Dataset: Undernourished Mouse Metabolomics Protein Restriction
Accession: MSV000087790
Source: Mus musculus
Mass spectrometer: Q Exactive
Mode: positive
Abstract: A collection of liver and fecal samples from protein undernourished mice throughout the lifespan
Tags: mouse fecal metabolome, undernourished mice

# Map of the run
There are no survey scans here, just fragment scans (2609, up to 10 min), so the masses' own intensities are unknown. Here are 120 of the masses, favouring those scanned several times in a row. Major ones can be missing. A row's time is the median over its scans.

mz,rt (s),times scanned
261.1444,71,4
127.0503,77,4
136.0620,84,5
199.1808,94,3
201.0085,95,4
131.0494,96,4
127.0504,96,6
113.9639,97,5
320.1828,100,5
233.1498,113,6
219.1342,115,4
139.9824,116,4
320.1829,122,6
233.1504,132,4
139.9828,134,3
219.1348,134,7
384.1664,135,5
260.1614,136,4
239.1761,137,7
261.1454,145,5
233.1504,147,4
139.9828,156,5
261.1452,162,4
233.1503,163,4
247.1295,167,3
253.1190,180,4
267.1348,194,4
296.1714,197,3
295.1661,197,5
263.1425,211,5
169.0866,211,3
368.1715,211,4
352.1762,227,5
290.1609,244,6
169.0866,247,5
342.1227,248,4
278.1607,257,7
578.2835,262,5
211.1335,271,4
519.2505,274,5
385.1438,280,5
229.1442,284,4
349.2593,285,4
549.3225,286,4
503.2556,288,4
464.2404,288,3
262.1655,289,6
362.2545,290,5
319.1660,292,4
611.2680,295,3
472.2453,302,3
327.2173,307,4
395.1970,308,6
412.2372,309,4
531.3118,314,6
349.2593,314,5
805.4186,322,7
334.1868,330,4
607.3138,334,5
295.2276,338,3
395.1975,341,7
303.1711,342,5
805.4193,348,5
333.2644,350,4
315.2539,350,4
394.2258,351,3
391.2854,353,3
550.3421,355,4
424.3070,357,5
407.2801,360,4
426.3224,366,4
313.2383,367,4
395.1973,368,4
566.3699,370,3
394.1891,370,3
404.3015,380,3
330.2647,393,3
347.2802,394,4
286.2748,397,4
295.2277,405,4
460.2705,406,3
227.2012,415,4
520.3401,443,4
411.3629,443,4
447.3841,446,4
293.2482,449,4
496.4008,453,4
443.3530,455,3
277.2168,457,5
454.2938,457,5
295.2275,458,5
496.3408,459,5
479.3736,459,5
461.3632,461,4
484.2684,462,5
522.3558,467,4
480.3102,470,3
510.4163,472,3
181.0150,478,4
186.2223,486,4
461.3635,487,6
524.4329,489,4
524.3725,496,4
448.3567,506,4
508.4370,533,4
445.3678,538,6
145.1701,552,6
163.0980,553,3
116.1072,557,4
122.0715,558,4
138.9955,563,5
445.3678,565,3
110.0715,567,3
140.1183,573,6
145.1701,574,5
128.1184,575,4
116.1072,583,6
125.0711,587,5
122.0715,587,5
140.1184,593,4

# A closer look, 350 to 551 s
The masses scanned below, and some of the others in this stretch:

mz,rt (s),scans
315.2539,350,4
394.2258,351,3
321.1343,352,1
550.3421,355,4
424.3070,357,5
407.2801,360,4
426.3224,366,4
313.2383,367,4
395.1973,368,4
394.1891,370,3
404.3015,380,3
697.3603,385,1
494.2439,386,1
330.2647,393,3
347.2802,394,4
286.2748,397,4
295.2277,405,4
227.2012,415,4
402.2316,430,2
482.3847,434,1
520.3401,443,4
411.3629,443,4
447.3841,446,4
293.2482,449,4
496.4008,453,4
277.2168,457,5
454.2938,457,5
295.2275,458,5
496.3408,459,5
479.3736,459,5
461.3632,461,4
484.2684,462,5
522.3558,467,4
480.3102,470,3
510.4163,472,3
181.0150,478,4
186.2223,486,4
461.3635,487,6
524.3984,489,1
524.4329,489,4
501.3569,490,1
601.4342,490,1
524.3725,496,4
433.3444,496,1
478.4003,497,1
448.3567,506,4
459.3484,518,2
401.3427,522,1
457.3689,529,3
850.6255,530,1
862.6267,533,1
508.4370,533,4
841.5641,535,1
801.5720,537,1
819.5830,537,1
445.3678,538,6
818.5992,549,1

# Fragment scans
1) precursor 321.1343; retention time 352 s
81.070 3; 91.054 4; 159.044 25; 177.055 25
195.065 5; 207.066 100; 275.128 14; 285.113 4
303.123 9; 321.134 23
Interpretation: Neutral formula C17H20O6 ([M+H]+); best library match mycophenolic acid, SMILES COc1c(C)c2c(c(O)c1CC=C(C)CCC(=O)O)C(=O)OC2.
Fragment ions: 321.134 C17H21O6+ precursor; 303.123 C17H19O5+; 285.113 C17H17O4+; 275.128 C16H19O4+; 207.066 C11H11O4+ (*Cc1c(O)c2c(c(C)c1OC)COC2=O); 195.065 C10H11O4+ (*c1c(O)c2c(c(C)c1OC)COC2=O); 177.055 C10H9O3+; 159.044 C10H7O2+; 91.054 C7H7+ benzyl/tropylium; 81.070 C6H9+

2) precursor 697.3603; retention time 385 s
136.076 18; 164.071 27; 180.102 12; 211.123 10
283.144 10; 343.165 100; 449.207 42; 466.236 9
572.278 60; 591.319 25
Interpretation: Fragments with one fitting formula: 136.076 C8H10NO+.

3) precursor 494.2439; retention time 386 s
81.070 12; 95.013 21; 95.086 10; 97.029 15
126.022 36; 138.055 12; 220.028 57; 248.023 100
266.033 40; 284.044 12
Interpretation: Tentative formulas, best first: C22H40NO9S+ 0.16. Fragments with one fitting formula: 138.055 C7H8NO2+, 97.029 C5H5O2+, 95.086 C7H11+, 95.013 C5H3O2+, 81.070 C6H9+.

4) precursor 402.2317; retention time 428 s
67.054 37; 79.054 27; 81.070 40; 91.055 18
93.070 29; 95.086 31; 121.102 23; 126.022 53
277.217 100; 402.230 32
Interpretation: Tentatively the lipid FA 18:3;O amide of taurine (C20H35NO5S, [M+H]+). (p = 0.61).
Fragment ions: 402.230 C20H36NO5S+ precursor; 277.217 C18H29O2+; 126.022 C2H8NO3S+; 121.102 C9H13+; 95.086 C7H11+; 93.070 C7H9+; 91.055 C7H7+; 81.070 C6H9+; 79.054 C6H7+; 67.054 C5H7+

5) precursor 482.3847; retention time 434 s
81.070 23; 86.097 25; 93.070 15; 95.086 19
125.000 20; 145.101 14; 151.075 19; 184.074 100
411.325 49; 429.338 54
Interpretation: Fragments with one fitting formula: 145.101 C11H13+, 95.086 C7H11+, 93.070 C7H9+, 86.097 C5H12N+, 81.070 C6H9+.

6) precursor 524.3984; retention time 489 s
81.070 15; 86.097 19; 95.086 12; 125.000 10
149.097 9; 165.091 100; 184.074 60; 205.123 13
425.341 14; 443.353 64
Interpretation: Fragments with one fitting formula: 149.097 C10H13O+, 95.086 C7H11+, 86.097 C5H12N+, 81.070 C6H9+.

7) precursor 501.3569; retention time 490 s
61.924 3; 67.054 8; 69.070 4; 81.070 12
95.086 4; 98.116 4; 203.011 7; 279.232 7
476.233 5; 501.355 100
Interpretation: Tentatively Cc1c(C)c2c(c(C)c1O)CCC(C)(CCCC(C)CCCC(C)(O)CCC(O)C(C)(C)O)O2 or a related isomer (C29H50O5, [M+Na]+). (p = 0.51). Likely class: Prenol lipids. Another ion of the same compound would help confirm this.
Fragment ions: 501.355 C29H50NaO5+ precursor; 279.232 C18H31O2+; 95.086 C7H11+; 81.070 C6H9+; 69.070 C5H9+; 67.054 C5H7+

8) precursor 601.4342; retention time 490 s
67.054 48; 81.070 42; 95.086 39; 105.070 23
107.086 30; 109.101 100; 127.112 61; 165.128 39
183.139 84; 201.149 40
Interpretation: Tentative formulas, best first: C33H61O9+ 0.33. Fragments with one fitting formula: 165.128 C11H17O+, 127.112 C8H15O+, 109.101 C8H13+, 107.086 C8H11+, 105.070 C8H9+, 95.086 C7H11+, 81.070 C6H9+, 67.054 C5H7+.

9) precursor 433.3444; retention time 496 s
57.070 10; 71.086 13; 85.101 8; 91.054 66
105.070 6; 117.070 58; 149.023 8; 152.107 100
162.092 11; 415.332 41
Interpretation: Likely formula C26H44N2O3 ([M+H]+, ion C26H45N2O3+). (p = 0.88).
Fragment ions: 415.332 C26H43N2O2+; 162.092 C10H12NO+; 152.107 C9H14NO+; 149.023 C8H5O3+; 117.070 C9H9+; 105.070 C8H9+; 91.054 C7H7+; 85.101 C6H13+; 71.086 C5H11+; 57.070 C4H9+
Candidates for C26H44N2O3 [M+H]+, with the chance of each: 0.18 CCCCCCCCCCCCCC(=O)NC(C)C(=O)NC(CO)Cc1ccccc1 (in silico); 0.82 none of these

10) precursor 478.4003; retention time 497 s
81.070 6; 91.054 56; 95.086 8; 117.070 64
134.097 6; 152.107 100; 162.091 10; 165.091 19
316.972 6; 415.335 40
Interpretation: Tentative formulas, best first: C28H52N3O3+ 0.29. Fragments with one fitting formula: 152.107 C9H14NO+, 134.097 C9H12N+, 117.070 C9H9+, 95.086 C7H11+, 91.054 C7H7+, 81.070 C6H9+.

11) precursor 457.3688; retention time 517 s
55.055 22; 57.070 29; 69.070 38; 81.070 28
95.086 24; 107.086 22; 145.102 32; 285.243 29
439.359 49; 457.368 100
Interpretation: Ion formula C30H49O3+; adduct and structure open. (p = 1.00).
Fragment ions: 457.368 C30H49O3+ precursor; 439.359 C30H47O2+; 285.243 C17H33O3+; 145.102 C11H13+; 107.086 C8H11+; 95.086 C7H11+; 81.070 C6H9+; 69.070 C5H9+; 57.070 C4H9+; 55.055 C4H7+

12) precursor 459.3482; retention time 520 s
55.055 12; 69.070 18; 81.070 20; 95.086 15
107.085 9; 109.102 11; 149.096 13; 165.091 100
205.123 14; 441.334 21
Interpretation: Ion formula C29H47O4+; adduct and structure open. (p = 1.00). Likely class: Prenol lipids.
Fragment ions: 205.123 C13H17O2+; 165.091 C10H13O2+; 149.096 C10H13O+; 109.102 C8H13+; 107.085 C8H11+; 95.086 C7H11+; 81.070 C6H9+; 69.070 C5H9+; 55.055 C4H7+

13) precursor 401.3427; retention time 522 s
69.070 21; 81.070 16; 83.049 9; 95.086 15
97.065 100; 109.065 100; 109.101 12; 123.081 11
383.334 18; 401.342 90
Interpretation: Ion formula C27H45O2+; adduct and structure open. (p = 1.00). Likely class: Steroids and steroid derivatives.
Fragment ions: 401.342 C27H45O2+ precursor; 123.081 C8H11O+; 109.101 C8H13+; 109.065 C7H9O+; 97.065 C6H9O+; 95.086 C7H11+; 83.049 C5H7O+; 81.070 C6H9+; 69.070 C5H9+

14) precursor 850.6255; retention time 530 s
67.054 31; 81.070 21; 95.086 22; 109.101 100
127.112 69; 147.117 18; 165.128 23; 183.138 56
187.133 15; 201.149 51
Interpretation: Fragments with one fitting formula: 165.128 C11H17O+, 147.117 C11H15+, 127.112 C8H15O+, 109.101 C8H13+, 95.086 C7H11+, 81.070 C6H9+, 67.054 C5H7+.

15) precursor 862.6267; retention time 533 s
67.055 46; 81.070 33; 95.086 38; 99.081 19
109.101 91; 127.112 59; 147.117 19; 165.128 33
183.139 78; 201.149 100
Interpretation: Fragments with one fitting formula: 165.128 C11H17O+, 147.117 C11H15+, 109.101 C8H13+, 99.081 C6H11O+, 95.086 C7H11+, 81.070 C6H9+, 67.055 C5H7+.

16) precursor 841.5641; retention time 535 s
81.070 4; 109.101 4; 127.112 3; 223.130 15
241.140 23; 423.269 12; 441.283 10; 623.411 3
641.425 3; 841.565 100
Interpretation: Likely formula C44H82O13 ([M+Na]+, ion C44H82NaO13+). Another ion of the same compound would help confirm this. (p = 0.81).
Fragment ions: 841.565 C44H82NaO13+ precursor; 623.411 C33H60NaO9+; 423.269 C31H35O+; 241.140 C11H22NaO4+; 223.130 C11H20NaO3+; 127.112 C8H15O+; 109.101 C8H13+; 81.070 C6H9+

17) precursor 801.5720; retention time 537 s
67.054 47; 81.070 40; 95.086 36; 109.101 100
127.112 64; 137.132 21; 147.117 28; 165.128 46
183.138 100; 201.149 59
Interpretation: Fragments with one fitting formula: 147.117 C11H15+, 137.132 C10H17+, 109.101 C8H13+, 95.086 C7H11+, 81.070 C6H9+, 67.054 C5H7+.

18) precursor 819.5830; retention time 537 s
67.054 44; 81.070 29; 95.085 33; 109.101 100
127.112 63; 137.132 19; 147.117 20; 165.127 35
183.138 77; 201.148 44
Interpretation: Appears at about the same time as scan 16, and together they fit one molecule, C44H82O13, as [M+Na]+ there and [M+H]+ here. That would make the ion C44H83O13+.
Fragment ions: 201.148 C11H21O3+; 183.138 C11H19O2+; 165.127 C11H17O+; 147.117 C11H15+; 137.132 C10H17+; 127.112 C8H15O+; 109.101 C8H13+; 95.085 C7H11+; 81.070 C6H9+; 67.054 C5H7+

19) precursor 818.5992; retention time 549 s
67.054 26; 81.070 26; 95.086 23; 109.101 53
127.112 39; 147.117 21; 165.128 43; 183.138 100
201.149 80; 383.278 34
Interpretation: Fragments with one fitting formula: 165.128 C11H17O+, 147.117 C11H15+, 127.112 C8H15O+, 109.101 C8H13+, 95.086 C7H11+, 81.070 C6H9+, 67.054 C5H7+.

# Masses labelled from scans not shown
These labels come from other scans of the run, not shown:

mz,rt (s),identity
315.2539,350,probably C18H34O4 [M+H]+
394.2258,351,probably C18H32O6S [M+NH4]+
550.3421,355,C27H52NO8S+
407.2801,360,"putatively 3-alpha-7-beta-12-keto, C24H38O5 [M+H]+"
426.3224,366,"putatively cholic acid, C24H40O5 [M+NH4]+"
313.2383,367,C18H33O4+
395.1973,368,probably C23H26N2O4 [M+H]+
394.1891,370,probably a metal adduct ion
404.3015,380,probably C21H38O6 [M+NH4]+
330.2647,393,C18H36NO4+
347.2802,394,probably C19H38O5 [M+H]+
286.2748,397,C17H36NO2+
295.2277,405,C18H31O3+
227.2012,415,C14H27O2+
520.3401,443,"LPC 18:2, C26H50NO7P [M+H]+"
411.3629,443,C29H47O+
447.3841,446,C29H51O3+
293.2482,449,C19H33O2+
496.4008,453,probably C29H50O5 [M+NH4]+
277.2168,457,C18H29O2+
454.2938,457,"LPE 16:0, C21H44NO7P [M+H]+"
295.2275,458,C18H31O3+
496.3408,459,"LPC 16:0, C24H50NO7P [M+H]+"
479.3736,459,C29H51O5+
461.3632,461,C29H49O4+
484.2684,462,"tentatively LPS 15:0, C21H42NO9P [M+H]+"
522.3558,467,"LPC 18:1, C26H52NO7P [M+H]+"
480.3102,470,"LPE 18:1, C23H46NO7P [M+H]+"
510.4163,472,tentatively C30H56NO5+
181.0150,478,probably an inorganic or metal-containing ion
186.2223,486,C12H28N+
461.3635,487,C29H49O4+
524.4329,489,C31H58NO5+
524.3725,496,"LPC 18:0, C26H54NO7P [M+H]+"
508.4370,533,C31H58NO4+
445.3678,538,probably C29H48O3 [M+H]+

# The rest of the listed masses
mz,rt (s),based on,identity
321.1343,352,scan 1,"putatively mycophenolic acid, C17H20O6 [M+H]+"
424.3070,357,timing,probably [M+NH4]+ of the molecule that gives 407.2801 (putatively 3-alpha-7-beta-12-keto)
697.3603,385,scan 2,unknown
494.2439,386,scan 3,unknown
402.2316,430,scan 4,"tentatively FA 18:3;O amide of taurine, C20H35NO5S [M+H]+"
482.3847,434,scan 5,unknown
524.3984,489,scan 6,unknown
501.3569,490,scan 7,"tentatively Cc1c(C)c2c(c(C)c1O)CCC(C)(CCCC(C)CCCC(C)(O)CCC(O)C(C)(C)O)O2 or an isomer, C29H50O5 [M+Na]+"
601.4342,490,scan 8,unknown
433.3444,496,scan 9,probably C26H44N2O3 [M+H]+
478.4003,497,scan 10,unknown
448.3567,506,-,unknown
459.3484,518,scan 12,C29H47O4+
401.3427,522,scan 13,C27H45O2+
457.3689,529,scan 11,C30H49O3+
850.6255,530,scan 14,unknown
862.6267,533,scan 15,unknown
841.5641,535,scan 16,probably C44H82O13 [M+Na]+
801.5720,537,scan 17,unknown
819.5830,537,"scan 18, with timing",probably [M+H]+ of the molecule that gives 841.5641 (C44H82O13)
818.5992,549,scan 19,unknown

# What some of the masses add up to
- At 360 s, 2 masses probably come from one molecule, putatively 3-alpha-7-beta-12-keto (C24H38O5): 407.2801 [M+H]+ and 424.3070 [M+NH4]+.
- At 535 s, 2 masses probably come from one molecule, C44H82O13: 841.5641 [M+Na]+ and 819.5830 [M+H]+.